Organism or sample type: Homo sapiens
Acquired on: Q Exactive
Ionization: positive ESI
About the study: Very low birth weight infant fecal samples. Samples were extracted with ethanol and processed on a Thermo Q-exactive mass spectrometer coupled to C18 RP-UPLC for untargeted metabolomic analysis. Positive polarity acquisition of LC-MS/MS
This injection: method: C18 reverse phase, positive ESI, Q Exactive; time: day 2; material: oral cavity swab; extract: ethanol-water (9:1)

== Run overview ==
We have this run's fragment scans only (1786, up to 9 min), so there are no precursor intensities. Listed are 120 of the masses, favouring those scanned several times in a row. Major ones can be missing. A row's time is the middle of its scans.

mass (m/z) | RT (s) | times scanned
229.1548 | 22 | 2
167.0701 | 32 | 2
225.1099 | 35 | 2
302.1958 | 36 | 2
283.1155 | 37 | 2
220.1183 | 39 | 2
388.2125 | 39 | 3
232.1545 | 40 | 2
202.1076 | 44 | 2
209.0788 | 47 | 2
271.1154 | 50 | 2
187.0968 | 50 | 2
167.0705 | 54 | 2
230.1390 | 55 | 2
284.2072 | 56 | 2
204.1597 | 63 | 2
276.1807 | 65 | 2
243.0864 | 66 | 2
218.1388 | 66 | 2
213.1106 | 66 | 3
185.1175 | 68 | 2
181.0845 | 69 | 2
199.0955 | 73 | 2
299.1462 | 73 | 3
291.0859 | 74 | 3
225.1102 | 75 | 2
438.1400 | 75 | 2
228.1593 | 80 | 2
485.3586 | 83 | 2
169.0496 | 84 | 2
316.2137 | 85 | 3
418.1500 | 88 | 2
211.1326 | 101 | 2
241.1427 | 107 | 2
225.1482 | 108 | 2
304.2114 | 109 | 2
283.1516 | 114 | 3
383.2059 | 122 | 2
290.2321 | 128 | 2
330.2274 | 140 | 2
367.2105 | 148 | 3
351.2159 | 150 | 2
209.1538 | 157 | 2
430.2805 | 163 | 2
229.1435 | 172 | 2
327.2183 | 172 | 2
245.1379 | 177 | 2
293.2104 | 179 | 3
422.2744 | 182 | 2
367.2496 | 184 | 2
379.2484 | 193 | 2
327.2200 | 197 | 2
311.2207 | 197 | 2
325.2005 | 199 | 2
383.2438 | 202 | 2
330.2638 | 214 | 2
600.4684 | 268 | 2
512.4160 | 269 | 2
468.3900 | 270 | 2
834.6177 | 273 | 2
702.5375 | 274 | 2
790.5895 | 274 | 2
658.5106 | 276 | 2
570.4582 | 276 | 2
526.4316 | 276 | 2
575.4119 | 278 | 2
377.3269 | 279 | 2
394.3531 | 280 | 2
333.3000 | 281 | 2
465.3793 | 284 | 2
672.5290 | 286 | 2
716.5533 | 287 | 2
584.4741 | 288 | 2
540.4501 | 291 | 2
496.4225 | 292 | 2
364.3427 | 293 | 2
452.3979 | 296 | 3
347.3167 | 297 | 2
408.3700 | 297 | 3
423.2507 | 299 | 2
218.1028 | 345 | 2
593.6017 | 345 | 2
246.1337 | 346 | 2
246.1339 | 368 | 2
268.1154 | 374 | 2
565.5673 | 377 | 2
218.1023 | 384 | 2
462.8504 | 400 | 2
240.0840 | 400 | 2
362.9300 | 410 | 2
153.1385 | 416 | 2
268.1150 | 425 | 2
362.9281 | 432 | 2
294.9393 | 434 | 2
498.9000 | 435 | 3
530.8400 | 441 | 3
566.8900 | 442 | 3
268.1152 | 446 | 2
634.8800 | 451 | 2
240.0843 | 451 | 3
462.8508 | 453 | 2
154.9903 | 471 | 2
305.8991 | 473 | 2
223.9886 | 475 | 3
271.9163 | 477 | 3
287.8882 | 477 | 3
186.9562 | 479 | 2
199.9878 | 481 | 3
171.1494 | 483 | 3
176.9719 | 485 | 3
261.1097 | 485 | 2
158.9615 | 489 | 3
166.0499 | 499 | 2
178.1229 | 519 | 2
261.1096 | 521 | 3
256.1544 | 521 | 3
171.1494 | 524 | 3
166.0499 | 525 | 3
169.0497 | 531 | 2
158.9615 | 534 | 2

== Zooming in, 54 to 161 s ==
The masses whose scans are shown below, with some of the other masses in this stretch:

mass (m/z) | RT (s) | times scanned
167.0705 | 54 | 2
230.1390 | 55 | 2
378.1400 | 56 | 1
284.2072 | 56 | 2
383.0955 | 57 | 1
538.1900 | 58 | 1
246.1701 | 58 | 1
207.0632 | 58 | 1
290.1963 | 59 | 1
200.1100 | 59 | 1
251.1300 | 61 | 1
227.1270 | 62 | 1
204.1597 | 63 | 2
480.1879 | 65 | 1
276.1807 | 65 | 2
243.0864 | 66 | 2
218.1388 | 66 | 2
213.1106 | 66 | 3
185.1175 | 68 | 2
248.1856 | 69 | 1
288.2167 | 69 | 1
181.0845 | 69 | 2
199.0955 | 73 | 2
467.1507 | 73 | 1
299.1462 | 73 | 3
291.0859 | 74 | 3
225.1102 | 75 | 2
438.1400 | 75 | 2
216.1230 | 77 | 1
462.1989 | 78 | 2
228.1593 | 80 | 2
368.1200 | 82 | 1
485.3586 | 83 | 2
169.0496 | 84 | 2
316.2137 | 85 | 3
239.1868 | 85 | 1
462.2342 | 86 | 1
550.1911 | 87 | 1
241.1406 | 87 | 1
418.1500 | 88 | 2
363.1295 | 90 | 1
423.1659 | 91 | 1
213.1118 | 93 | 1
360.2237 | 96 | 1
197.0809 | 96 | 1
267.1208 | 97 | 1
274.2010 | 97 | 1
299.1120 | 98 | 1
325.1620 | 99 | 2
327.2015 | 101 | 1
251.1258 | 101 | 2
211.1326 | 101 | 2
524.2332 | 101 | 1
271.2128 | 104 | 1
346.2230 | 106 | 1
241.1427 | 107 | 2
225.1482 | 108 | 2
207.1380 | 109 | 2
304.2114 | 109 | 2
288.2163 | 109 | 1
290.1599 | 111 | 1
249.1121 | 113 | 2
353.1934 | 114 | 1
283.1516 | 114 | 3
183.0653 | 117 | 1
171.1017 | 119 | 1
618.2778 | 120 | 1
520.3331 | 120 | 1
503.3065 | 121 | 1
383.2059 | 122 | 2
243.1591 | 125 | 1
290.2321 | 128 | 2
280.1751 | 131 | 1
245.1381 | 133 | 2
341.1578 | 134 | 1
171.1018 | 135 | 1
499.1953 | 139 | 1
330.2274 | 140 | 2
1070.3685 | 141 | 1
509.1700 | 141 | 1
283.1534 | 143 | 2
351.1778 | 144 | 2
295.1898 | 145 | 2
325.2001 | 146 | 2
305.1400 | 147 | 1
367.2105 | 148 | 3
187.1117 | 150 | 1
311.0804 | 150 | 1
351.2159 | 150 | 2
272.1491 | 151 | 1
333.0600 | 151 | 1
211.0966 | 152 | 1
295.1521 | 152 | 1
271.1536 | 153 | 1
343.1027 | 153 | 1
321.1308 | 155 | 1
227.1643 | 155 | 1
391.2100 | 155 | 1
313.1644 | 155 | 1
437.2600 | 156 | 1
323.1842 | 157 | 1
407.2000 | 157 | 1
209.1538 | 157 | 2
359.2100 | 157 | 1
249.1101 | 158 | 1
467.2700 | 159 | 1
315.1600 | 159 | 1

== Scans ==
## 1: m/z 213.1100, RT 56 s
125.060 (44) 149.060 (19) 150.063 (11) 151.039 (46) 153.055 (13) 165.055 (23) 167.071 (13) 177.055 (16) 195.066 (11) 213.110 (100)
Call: Tentative composition C9H18NaO4+. The call may need more than this one scan. Some main peaks are unassigned, so the spectrum may be mixed.

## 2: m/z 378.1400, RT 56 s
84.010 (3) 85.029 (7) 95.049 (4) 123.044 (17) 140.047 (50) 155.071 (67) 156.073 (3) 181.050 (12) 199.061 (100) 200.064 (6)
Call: Glucosyringic acid, COc1cc(C(=O)O)cc(OC)c1OC1OC(CO)C(O)C(O)C1O or a close isomer (C15H20O10, [M+NH4]+). Likely class: Tannins.
Assigned peaks: 199.061: C9H11O5+ | 181.050: C9H9O4+ | 155.071: C8H11O3+ | 140.047: C7H8O3+• | 123.044: C7H7O2+ | 85.029: C4H5O2+
Possible structures for C15H20O10 [M+NH4]+ (probability): Glucosyringic acid, COc1cc(C(=O)O)cc(OC)c1OC1OC(CO)C(O)C(O)C1O, p=0.40 | Benzoic acid + 1O, 2MeO, O-Hex, COc1cc(C(=O)OC2OC(CO)C(O)C(O)C2O)cc(OC)c1O, p=0.12 | none of these, p=0.48

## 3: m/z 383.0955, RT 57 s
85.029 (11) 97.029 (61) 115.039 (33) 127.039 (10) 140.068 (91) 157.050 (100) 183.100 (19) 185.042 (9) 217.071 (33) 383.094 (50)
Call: Appears at about the same time as scan 2, and the two masses fit one molecule, C15H20O10, as [M+NH4]+ there and [M+Na]+ here. The ion is then C15H20NaO10+.
Assigned peaks: 383.094: precursor | 217.071: C9H13O6+ | 185.042: C6H10NaO5+ | 183.100: C8H16NaO3+ | 157.050: C7H9O4+ | 127.039: C6H7O3+ | 115.039: C5H7O3+ | 97.029: C5H5O2+ | 85.029: C4H5O2+

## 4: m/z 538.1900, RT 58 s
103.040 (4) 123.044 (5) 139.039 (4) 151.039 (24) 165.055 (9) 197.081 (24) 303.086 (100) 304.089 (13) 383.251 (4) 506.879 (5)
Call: Ranked ion formulas (unconfirmed): C23H33NNaO12+ 0.19; C25H32NO12+ 0.13.

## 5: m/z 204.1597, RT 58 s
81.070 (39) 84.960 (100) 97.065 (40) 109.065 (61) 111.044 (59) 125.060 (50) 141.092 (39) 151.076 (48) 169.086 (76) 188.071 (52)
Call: C10H22NO3+; most likely C10H18O3 as [M+NH4]+. No structure assigned. Some main peaks are unassigned, so the spectrum may be mixed.

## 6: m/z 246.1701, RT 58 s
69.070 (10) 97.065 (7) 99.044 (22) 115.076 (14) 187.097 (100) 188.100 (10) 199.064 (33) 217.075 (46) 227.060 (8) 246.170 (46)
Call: C12H24NO4+; most likely C12H24NO4 as [M]+. No structure assigned.
Assigned peaks: 246.170: precursor | 187.097: C9H15O4+ loss of C3H9N | 115.076: C6H11O2+ | 99.044: C5H7O2+ | 97.065: C6H9O+ | 69.070: C5H9+
Possible structures for C12H24NO4 [M]+ (probability): 2-(6-carboxyhexanoyloxy)ethyl-trimethylazanium, C[N+](C)(C)CCOC(=O)CCCCCC(=O)O (in silico), p=0.12 | none of these, p=0.88

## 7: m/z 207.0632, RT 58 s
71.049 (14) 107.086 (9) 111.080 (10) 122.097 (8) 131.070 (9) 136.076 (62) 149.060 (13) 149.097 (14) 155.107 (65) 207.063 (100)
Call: Tentative composition C9H12NaO4+. Some main peaks are unassigned, so the spectrum may be mixed.

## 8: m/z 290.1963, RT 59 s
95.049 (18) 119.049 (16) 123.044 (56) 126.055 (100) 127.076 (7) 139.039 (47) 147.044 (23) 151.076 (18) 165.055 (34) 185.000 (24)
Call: Tentative composition C14H28NO5+. A better scan would help confirm this.
Assigned peaks: 151.076: C9H11O2+ | 147.044: C9H7O2+ | 139.039: C7H7O3+ | 127.076: C7H11O2+ | 123.044: C7H7O2+ | 119.049: C8H7O+ | 95.049: C6H7O+

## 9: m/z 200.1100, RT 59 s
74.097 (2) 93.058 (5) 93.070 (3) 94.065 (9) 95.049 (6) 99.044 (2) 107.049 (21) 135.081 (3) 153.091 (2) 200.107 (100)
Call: Ranked ion formulas (unconfirmed): C10H18NOS+ 0.62. Under C10H18NOS+: assigned ions: 135.081 C9H11O+, 107.049 C7H7O+, 95.049 C6H7O+, 94.065 C6H8N+, 93.070 C7H9+, 74.097 C4H12N+.

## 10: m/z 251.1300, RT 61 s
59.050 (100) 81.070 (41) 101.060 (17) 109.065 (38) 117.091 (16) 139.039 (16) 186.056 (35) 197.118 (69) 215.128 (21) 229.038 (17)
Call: By mass alone: 81.070 C6H9+, 59.050 C3H7O+.

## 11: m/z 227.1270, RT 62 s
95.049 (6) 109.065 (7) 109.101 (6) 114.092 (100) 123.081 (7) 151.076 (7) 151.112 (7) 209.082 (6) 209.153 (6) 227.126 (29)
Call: Ion formula C12H19O4+; adduct and structure open. A better scan would help confirm this. Some main peaks are unassigned, so the spectrum may be mixed.

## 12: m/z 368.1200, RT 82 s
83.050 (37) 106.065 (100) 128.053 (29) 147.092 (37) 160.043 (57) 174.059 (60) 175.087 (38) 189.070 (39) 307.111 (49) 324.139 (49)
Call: By mass alone: 147.092 C9H11N2+, 106.065 C7H8N+.

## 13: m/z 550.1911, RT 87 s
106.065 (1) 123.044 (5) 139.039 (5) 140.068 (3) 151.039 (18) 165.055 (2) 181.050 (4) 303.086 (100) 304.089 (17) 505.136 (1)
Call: Ranked ion formulas (unconfirmed): C26H32NO12+ 0.57. The first would be C26H28O12 as [M+NH4]+. Under C26H32NO12+: assigned ions: 303.086 C16H15O6+, 181.050 C9H9O4+, 151.039 C8H7O3+, 139.039 C7H7O3+, 123.044 C7H7O2+.

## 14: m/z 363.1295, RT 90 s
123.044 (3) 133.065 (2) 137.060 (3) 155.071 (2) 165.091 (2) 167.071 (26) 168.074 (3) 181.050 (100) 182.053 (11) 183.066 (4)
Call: C15H23O10+; most likely C15H22O10 as [M+H]+. No structure assigned.
Assigned peaks: 181.050: C9H9O4+ | 167.071: C9H11O3+
Possible structures for C15H22O10 [M+H]+ (probability): 2,3,4,5,6-pentahydroxyhexyl 4-hydroxy-3,5-dimethoxybenzoate, COc1cc(C(=O)OCC(O)C(O)C(O)C(O)CO)cc(OC)c1O, p=0.49 | COc1cc(C(=O)C(O)C(O)C(O)C(O)C(O)CO)cc(OC)c1O (in silico), p=0.04 | none of these, p=0.47

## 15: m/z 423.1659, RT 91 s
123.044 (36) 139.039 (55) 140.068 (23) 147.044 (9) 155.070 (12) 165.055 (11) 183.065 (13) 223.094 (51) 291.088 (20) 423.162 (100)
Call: Ranked ion formulas (unconfirmed): C22H23N4O5+ 0.27.

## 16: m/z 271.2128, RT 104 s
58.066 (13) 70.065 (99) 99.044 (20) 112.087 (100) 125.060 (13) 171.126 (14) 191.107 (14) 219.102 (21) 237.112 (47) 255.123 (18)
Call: By mass alone: 70.065 C4H8N+, 58.066 C3H8N+. Possible markers: 70.065 (proline immonium).

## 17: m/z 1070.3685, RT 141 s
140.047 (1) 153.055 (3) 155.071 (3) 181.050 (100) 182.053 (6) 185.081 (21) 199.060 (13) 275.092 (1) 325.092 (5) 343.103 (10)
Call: C48H64NO26+; most likely C48H60O26 as [M+NH4]+. No structure assigned. Likely class: Lignan glycosides.
Assigned peaks: 343.103: C15H19O9+ | 325.092: C15H17O8+ | 199.060: C9H11O5+ | 185.081: C9H13O4+ | 181.050: C9H9O4+

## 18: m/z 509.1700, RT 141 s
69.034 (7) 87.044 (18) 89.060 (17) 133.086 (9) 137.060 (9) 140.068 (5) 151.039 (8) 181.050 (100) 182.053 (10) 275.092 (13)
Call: By mass alone: 89.060 C4H9O2+, 87.044 C4H7O2+, 69.034 C4H5O+. Possible markers: 89.060 (polyethylene glycol unit).

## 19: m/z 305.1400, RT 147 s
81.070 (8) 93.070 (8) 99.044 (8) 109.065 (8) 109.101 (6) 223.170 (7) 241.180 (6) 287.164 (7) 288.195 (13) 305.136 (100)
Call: By mass alone: 109.101 C8H13+, 93.070 C7H9+, 81.070 C6H9+.

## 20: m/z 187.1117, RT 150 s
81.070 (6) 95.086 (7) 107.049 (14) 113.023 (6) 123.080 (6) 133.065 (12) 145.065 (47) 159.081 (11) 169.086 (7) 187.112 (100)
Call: C13H15O+; most likely C13H14O as [M+H]+. No structure assigned.
Assigned peaks: 187.112: precursor | 159.081: C11H11O+ loss of C2H4 | 145.065: C10H9O+ loss of C3H6 | 133.065: C9H9O+ loss of C4H6 | 123.080: C8H11O+ loss of C5H4 | 107.049: C7H7O+ loss of C6H8 | 95.086: C7H11+ loss of C6H4O | 81.070: C6H9+

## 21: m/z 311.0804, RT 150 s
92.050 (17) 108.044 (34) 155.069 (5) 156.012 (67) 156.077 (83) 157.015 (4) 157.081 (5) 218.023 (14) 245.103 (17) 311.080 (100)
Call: [M+H]+, C12H14N4O4S, COc1cc(NS(=O)(=O)c2ccc(N)cc2)nc(OC)n1, Sulfadimethoxine [level 2] The spectrum does not separate it from Sulfadoxine (COc1ncnc(NS(=O)(=O)c2ccc(N)cc2)c1OC).
Assigned peaks: 311.080: precursor | 245.103: C12H13N4O2+ loss of H2O2S | 218.023: C6H8N3O4S+ loss of C6H7N | 156.077: C6H10N3O2+ | 156.012: C6H6NO2S+ | 108.044: C6H6NO+ | 92.050: C6H6N+

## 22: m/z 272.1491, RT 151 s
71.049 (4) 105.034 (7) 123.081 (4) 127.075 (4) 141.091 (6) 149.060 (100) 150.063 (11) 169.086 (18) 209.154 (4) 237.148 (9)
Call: Tentatively 2-[2-(2-hydroxyethoxy)ethoxy]ethyl benzoate, O=C(OCCOCCOCCO)c1ccccc1 (C13H18O5, [M+NH4]+).
Assigned peaks: 169.086: C9H13O3+ | 149.060: C9H9O2+ | 141.091: C8H13O2+ | 105.034: C7H5O+
Possible structures for C13H18O5 [M+NH4]+ (probability): 2-[2-(2-hydroxyethoxy)ethoxy]ethyl benzoate, O=C(OCCOCCOCCO)c1ccccc1, p=0.57 | none of these, p=0.43

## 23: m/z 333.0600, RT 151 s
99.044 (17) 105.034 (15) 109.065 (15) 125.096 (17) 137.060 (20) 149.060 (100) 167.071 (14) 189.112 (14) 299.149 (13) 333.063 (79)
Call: Comes out with scan 21, and the two masses fit one molecule, C12H14N4O4S, as [M+H]+ there and [M+Na]+ here. Going by this scan only: Unknown.

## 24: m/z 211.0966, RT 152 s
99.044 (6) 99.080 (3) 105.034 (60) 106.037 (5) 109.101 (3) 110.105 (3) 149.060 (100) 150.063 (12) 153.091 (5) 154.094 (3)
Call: [M+H]+ of C11H14O4; a weak lead is 2-(2-Hydroxyethoxy)ethyl benzoate, O=C(OCCOCCO)c1ccccc1 or something close to it. Likely class: Benzene and substituted derivatives.
Assigned peaks: 153.091: C9H13O2+ loss of C2H2O2 | 149.060: C9H9O2+ loss of C2H6O2 | 105.034: C7H5O+ | 99.044: C5H7O2+
Possible structures for C11H14O4 [M+H]+ (probability): 2-(2-Hydroxyethoxy)ethyl benzoate, O=C(OCCOCCO)c1ccccc1, p=0.43 | none of these, p=0.57

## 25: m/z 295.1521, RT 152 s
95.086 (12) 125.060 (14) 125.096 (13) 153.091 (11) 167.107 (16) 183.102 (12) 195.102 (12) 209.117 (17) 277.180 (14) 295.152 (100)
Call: Ranked ion formulas (unconfirmed): C16H23O5+ 0.69. The first would be C16H22O5 as [M+H]+. Under C16H23O5+: peaks explained: 209.117 C12H17O3+, 195.102 C11H15O3+, 183.102 C10H15O3+, 167.107 C10H15O2+, 153.091 C9H13O2+, 125.096 C8H13O+, 125.060 C7H9O2+, 95.086 C7H11+.

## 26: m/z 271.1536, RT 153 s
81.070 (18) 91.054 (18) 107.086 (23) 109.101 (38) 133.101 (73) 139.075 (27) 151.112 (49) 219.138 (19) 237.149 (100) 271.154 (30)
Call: Tentative composition C14H23O5+. A better scan would help confirm this.
Assigned peaks: 271.154: precursor | 151.112: C10H15O+ | 139.075: C8H11O2+ | 133.101: C10H13+ | 109.101: C8H13+ | 107.086: C8H11+ | 91.054: C7H7+ | 81.070: C6H9+

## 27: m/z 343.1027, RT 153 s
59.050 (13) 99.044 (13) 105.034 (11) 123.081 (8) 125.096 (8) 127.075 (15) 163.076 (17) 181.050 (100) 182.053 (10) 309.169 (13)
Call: C15H19O9+; most likely C15H18O9 as [M+H]+. No structure assigned.
Assigned peaks: 181.050: C9H9O4+ | 163.076: C10H11O2+ | 127.075: C7H11O2+ | 125.096: C8H13O+ | 123.081: C8H11O+ | 105.034: C7H5O+ | 99.044: C5H7O2+ | 59.050: C3H7O+

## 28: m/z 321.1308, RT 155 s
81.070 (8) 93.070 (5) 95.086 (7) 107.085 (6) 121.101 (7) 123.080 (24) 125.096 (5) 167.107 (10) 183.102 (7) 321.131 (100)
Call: C15H22NaO6+; most likely C15H22O6 as [M+Na]+. No structure assigned.
Assigned peaks: 321.131: precursor | 183.102: C10H15O3+ | 167.107: C10H15O2+ | 125.096: C8H13O+ | 123.080: C8H11O+ | 121.101: C9H13+ | 107.085: C8H11+ | 95.086: C7H11+ | 93.070: C7H9+ | 81.070: C6H9+

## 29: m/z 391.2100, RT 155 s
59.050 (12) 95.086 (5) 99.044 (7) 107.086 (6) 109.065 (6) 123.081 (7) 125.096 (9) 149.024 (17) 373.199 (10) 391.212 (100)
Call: Tentative composition C22H31O6+. A better scan would help confirm this.
Assigned peaks: 391.212: precursor | 373.199: C22H29O5+ loss of H2O | 149.024: C8H5O3+ | 125.096: C8H13O+ | 123.081: C8H11O+ | 109.065: C7H9O+ | 107.086: C8H11+ | 99.044: C5H7O2+ | 95.086: C7H11+ | 59.050: C3H7O+

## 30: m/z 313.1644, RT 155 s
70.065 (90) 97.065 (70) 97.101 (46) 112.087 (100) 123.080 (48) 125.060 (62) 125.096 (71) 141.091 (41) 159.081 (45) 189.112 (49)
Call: By mass alone: 97.101 C7H13+, 70.065 C4H8N+. Possible markers: 70.065 (proline immonium).

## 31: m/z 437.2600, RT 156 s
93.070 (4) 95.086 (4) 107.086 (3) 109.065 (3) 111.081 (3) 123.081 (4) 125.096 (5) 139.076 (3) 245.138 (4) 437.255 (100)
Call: Ranked ion formulas (unconfirmed): C18H37N4O8+ 0.37. By mass alone: 107.086 C8H11+, 95.086 C7H11+, 93.070 C7H9+.

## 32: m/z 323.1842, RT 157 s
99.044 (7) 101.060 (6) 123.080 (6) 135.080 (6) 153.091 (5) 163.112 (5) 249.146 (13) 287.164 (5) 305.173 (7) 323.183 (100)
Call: Ranked ion formulas (unconfirmed): C16H28NaO5+ 0.14. Neutral losses: H2O to 305.173, 2 H2O to 287.164.

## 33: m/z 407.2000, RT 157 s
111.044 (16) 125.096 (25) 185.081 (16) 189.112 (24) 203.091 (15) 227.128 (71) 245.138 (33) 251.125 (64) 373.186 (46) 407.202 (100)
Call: Not annotated.

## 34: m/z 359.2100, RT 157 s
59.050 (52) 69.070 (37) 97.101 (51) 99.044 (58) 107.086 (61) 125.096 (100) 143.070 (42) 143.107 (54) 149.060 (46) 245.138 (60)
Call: By mass alone: 107.086 C8H11+, 97.101 C7H13+, 69.070 C5H9+, 59.050 C3H7O+.

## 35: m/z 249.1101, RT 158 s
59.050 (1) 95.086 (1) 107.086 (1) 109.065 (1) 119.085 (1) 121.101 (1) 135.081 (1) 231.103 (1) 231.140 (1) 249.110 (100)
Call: Tentative composition C12H18NaO4+.
Assigned peaks: 249.110: precursor | 135.081: C9H11O+ | 121.101: C9H13+ | 119.085: C9H11+ | 109.065: C7H9O+ | 107.086: C8H11+ | 95.086: C7H11+ | 59.050: C3H7O+

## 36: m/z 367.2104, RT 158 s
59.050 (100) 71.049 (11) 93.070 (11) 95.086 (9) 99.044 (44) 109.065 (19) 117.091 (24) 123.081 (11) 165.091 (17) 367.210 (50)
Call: C20H31O6+; most likely C20H30O6 as [M+H]+. No structure assigned. A better scan would help confirm this.
Assigned peaks: 367.210: precursor | 165.091: C10H13O2+ | 123.081: C8H11O+ | 117.091: C6H13O2+ | 109.065: C7H9O+ | 99.044: C5H7O2+ | 95.086: C7H11+ | 93.070: C7H9+ | 71.049: C4H7O+ | 59.050: C3H7O+

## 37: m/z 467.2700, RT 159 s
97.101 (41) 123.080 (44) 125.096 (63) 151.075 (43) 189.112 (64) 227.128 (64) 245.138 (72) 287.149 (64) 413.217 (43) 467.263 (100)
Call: By mass alone: 97.101 C7H13+.

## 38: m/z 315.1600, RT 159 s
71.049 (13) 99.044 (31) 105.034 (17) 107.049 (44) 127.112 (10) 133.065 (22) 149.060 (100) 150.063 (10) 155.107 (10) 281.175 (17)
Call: Likely Platyphyllonol, O=C(CCc1ccc(O)cc1)CC(O)CCc1ccc(O)cc1 or a close isomer (C19H22O4, [M+H]+).
Assigned peaks: 155.107: C9H15O2+ | 149.060: C9H9O2+ | 133.065: C9H9O+ | 127.112: C8H15O+ | 107.049: C7H7O+ | 105.034: C7H5O+ | 99.044: C5H7O2+ | 71.049: C4H7O+
Possible structures for C19H22O4 [M+H]+ (probability): Platyphyllonol, O=C(CCc1ccc(O)cc1)CC(O)CCc1ccc(O)cc1, p=0.37 | none of these, p=0.63

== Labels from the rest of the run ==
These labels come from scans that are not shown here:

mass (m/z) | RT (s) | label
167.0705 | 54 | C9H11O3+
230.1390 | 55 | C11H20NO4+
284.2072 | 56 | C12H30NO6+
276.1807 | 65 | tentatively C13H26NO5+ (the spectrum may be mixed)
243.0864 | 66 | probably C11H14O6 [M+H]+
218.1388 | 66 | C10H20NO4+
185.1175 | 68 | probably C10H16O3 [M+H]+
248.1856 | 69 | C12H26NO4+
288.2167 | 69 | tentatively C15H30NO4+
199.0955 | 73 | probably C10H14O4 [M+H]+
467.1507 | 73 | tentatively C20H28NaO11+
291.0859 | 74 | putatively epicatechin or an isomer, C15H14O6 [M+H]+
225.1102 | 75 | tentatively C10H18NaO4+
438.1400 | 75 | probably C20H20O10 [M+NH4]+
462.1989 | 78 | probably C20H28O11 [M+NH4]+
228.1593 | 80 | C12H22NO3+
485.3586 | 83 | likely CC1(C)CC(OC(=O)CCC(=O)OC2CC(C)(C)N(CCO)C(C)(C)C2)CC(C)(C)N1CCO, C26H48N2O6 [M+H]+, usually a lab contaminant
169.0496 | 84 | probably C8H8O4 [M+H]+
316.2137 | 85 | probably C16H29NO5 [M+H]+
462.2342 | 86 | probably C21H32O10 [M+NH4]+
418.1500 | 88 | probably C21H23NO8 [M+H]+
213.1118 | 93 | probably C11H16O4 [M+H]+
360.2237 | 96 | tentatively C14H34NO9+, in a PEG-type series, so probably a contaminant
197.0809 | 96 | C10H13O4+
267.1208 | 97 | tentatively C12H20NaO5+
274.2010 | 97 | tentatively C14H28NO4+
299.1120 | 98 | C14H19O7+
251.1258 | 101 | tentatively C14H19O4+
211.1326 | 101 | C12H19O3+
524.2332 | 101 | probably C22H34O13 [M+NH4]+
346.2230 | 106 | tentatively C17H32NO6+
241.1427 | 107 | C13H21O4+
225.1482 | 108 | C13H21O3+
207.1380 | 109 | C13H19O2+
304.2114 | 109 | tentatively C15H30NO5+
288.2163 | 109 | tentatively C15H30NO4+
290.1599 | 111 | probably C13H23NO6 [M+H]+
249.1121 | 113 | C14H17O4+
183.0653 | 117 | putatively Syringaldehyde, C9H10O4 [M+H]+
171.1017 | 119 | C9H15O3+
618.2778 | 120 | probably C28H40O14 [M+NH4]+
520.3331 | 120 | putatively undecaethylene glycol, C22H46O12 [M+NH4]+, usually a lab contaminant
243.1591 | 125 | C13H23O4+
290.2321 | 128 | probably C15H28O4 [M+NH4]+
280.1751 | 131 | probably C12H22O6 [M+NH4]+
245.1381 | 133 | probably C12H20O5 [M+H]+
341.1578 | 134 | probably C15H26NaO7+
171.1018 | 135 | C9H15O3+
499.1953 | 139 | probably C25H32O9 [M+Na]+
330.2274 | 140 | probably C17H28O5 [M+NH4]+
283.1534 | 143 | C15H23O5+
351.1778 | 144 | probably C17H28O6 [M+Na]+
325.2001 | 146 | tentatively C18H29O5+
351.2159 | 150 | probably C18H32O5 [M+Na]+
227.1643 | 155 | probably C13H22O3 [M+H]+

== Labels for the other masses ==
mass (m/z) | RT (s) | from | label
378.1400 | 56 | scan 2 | Glucosyringic acid or an isomer, C15H20O10 [M+NH4]+
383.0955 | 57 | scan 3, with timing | probably [M+Na]+ of the molecule that gives 378.1400 (Glucosyringic acid or an isomer)
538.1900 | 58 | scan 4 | unassigned
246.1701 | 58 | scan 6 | probably C12H24NO4 [M]+
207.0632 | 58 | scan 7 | tentatively C9H12NaO4+ (the spectrum may be mixed)
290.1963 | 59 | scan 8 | tentatively C14H28NO5+
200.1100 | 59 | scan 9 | unassigned
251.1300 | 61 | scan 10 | unassigned
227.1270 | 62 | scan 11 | probably C12H19O4+ (the spectrum may be mixed)
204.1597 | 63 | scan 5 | probably C10H18O3 [M+NH4]+ (the spectrum may be mixed)
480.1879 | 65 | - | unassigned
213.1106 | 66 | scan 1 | tentatively C9H18NaO4+ (the spectrum may be mixed)
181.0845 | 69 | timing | probably [M+H-H2O]+ of the molecule that gives 199.0955 (C10H14O4)
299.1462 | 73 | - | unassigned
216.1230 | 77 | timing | probably [M+NH4]+ of the molecule that gives 199.0955 (C10H14O4)
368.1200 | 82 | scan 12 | unassigned
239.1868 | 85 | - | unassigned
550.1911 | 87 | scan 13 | unassigned
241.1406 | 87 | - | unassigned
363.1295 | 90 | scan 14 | probably C15H22O10 [M+H]+
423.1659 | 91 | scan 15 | unassigned
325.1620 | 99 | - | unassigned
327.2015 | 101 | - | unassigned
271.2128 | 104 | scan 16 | unassigned
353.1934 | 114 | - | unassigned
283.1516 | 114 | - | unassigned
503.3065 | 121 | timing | probably [M+H]+ of the molecule that gives 520.3331 (putatively undecaethylene glycol), usually a lab contaminant
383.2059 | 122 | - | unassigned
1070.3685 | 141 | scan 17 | probably C48H60O26 [M+NH4]+
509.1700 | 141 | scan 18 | unassigned
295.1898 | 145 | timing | probably [M+H-H2O]+ of the molecule that gives 330.2274 (C17H28O5)
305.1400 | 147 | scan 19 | unassigned
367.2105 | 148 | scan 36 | probably C20H30O6 [M+H]+
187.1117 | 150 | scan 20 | probably C13H14O [M+H]+
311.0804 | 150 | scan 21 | putatively Sulfadimethoxine or an isomer, C12H14N4O4S [M+H]+, often an added standard
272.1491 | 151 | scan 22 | tentatively 2-[2-(2-hydroxyethoxy)ethoxy]ethyl benzoate, C13H18O5 [M+NH4]+, usually a lab contaminant
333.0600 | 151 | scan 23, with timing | probably [M+Na]+ of the molecule that gives 311.0804 (putatively Sulfadimethoxine or an isomer), often an added standard
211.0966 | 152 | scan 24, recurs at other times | tentatively 2-(2-Hydroxyethoxy)ethyl benzoate or an isomer, C11H14O4 [M+H]+, usually a lab contaminant (perhaps background, or a peak's tail)
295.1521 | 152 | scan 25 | unassigned
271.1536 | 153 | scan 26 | tentatively C14H23O5+
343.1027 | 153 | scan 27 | probably C15H18O9 [M+H]+
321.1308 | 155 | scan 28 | probably C15H22O6 [M+Na]+
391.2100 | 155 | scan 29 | tentatively C22H31O6+
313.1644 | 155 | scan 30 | unassigned
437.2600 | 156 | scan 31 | unassigned
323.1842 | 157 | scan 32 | unassigned
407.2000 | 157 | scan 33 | unassigned
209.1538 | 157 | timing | probably [M+H-H2O]+ of the molecule that gives 227.1643 (C13H22O3)
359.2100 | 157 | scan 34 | unassigned
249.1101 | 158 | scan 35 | tentatively C12H18NaO4+
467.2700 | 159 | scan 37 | unassigned
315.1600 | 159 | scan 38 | likely Platyphyllonol or an isomer, C19H22O4 [M+H]+

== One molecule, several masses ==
- At 56 s, 2 masses probably come from one molecule, Glucosyringic acid or an isomer (C15H20O10): 378.1400 [M+NH4]+ and 383.0955 [M+Na]+.
- At 73 s, 3 masses probably come from one molecule, C10H14O4: 199.0955 [M+H]+, 216.1230 [M+NH4]+ and 181.0845 [M+H-H2O]+.
- At 120 s, 2 masses probably come from one molecule, putatively undecaethylene glycol (C22H46O12), usually a lab contaminant: 520.3331 [M+NH4]+ and 503.3065 [M+H]+.
- At 140 s, 2 masses probably come from one molecule, C17H28O5: 330.2274 [M+NH4]+ and 295.1898 [M+H-H2O]+.
- At 150 s, 2 masses probably come from one molecule, putatively Sulfadimethoxine or an isomer (C12H14N4O4S), often an added standard: 311.0804 [M+H]+ and 333.0600 [M+Na]+.
- At 155 s, 2 masses probably come from one molecule, C13H22O3: 227.1643 [M+H]+ and 209.1538 [M+H-H2O]+.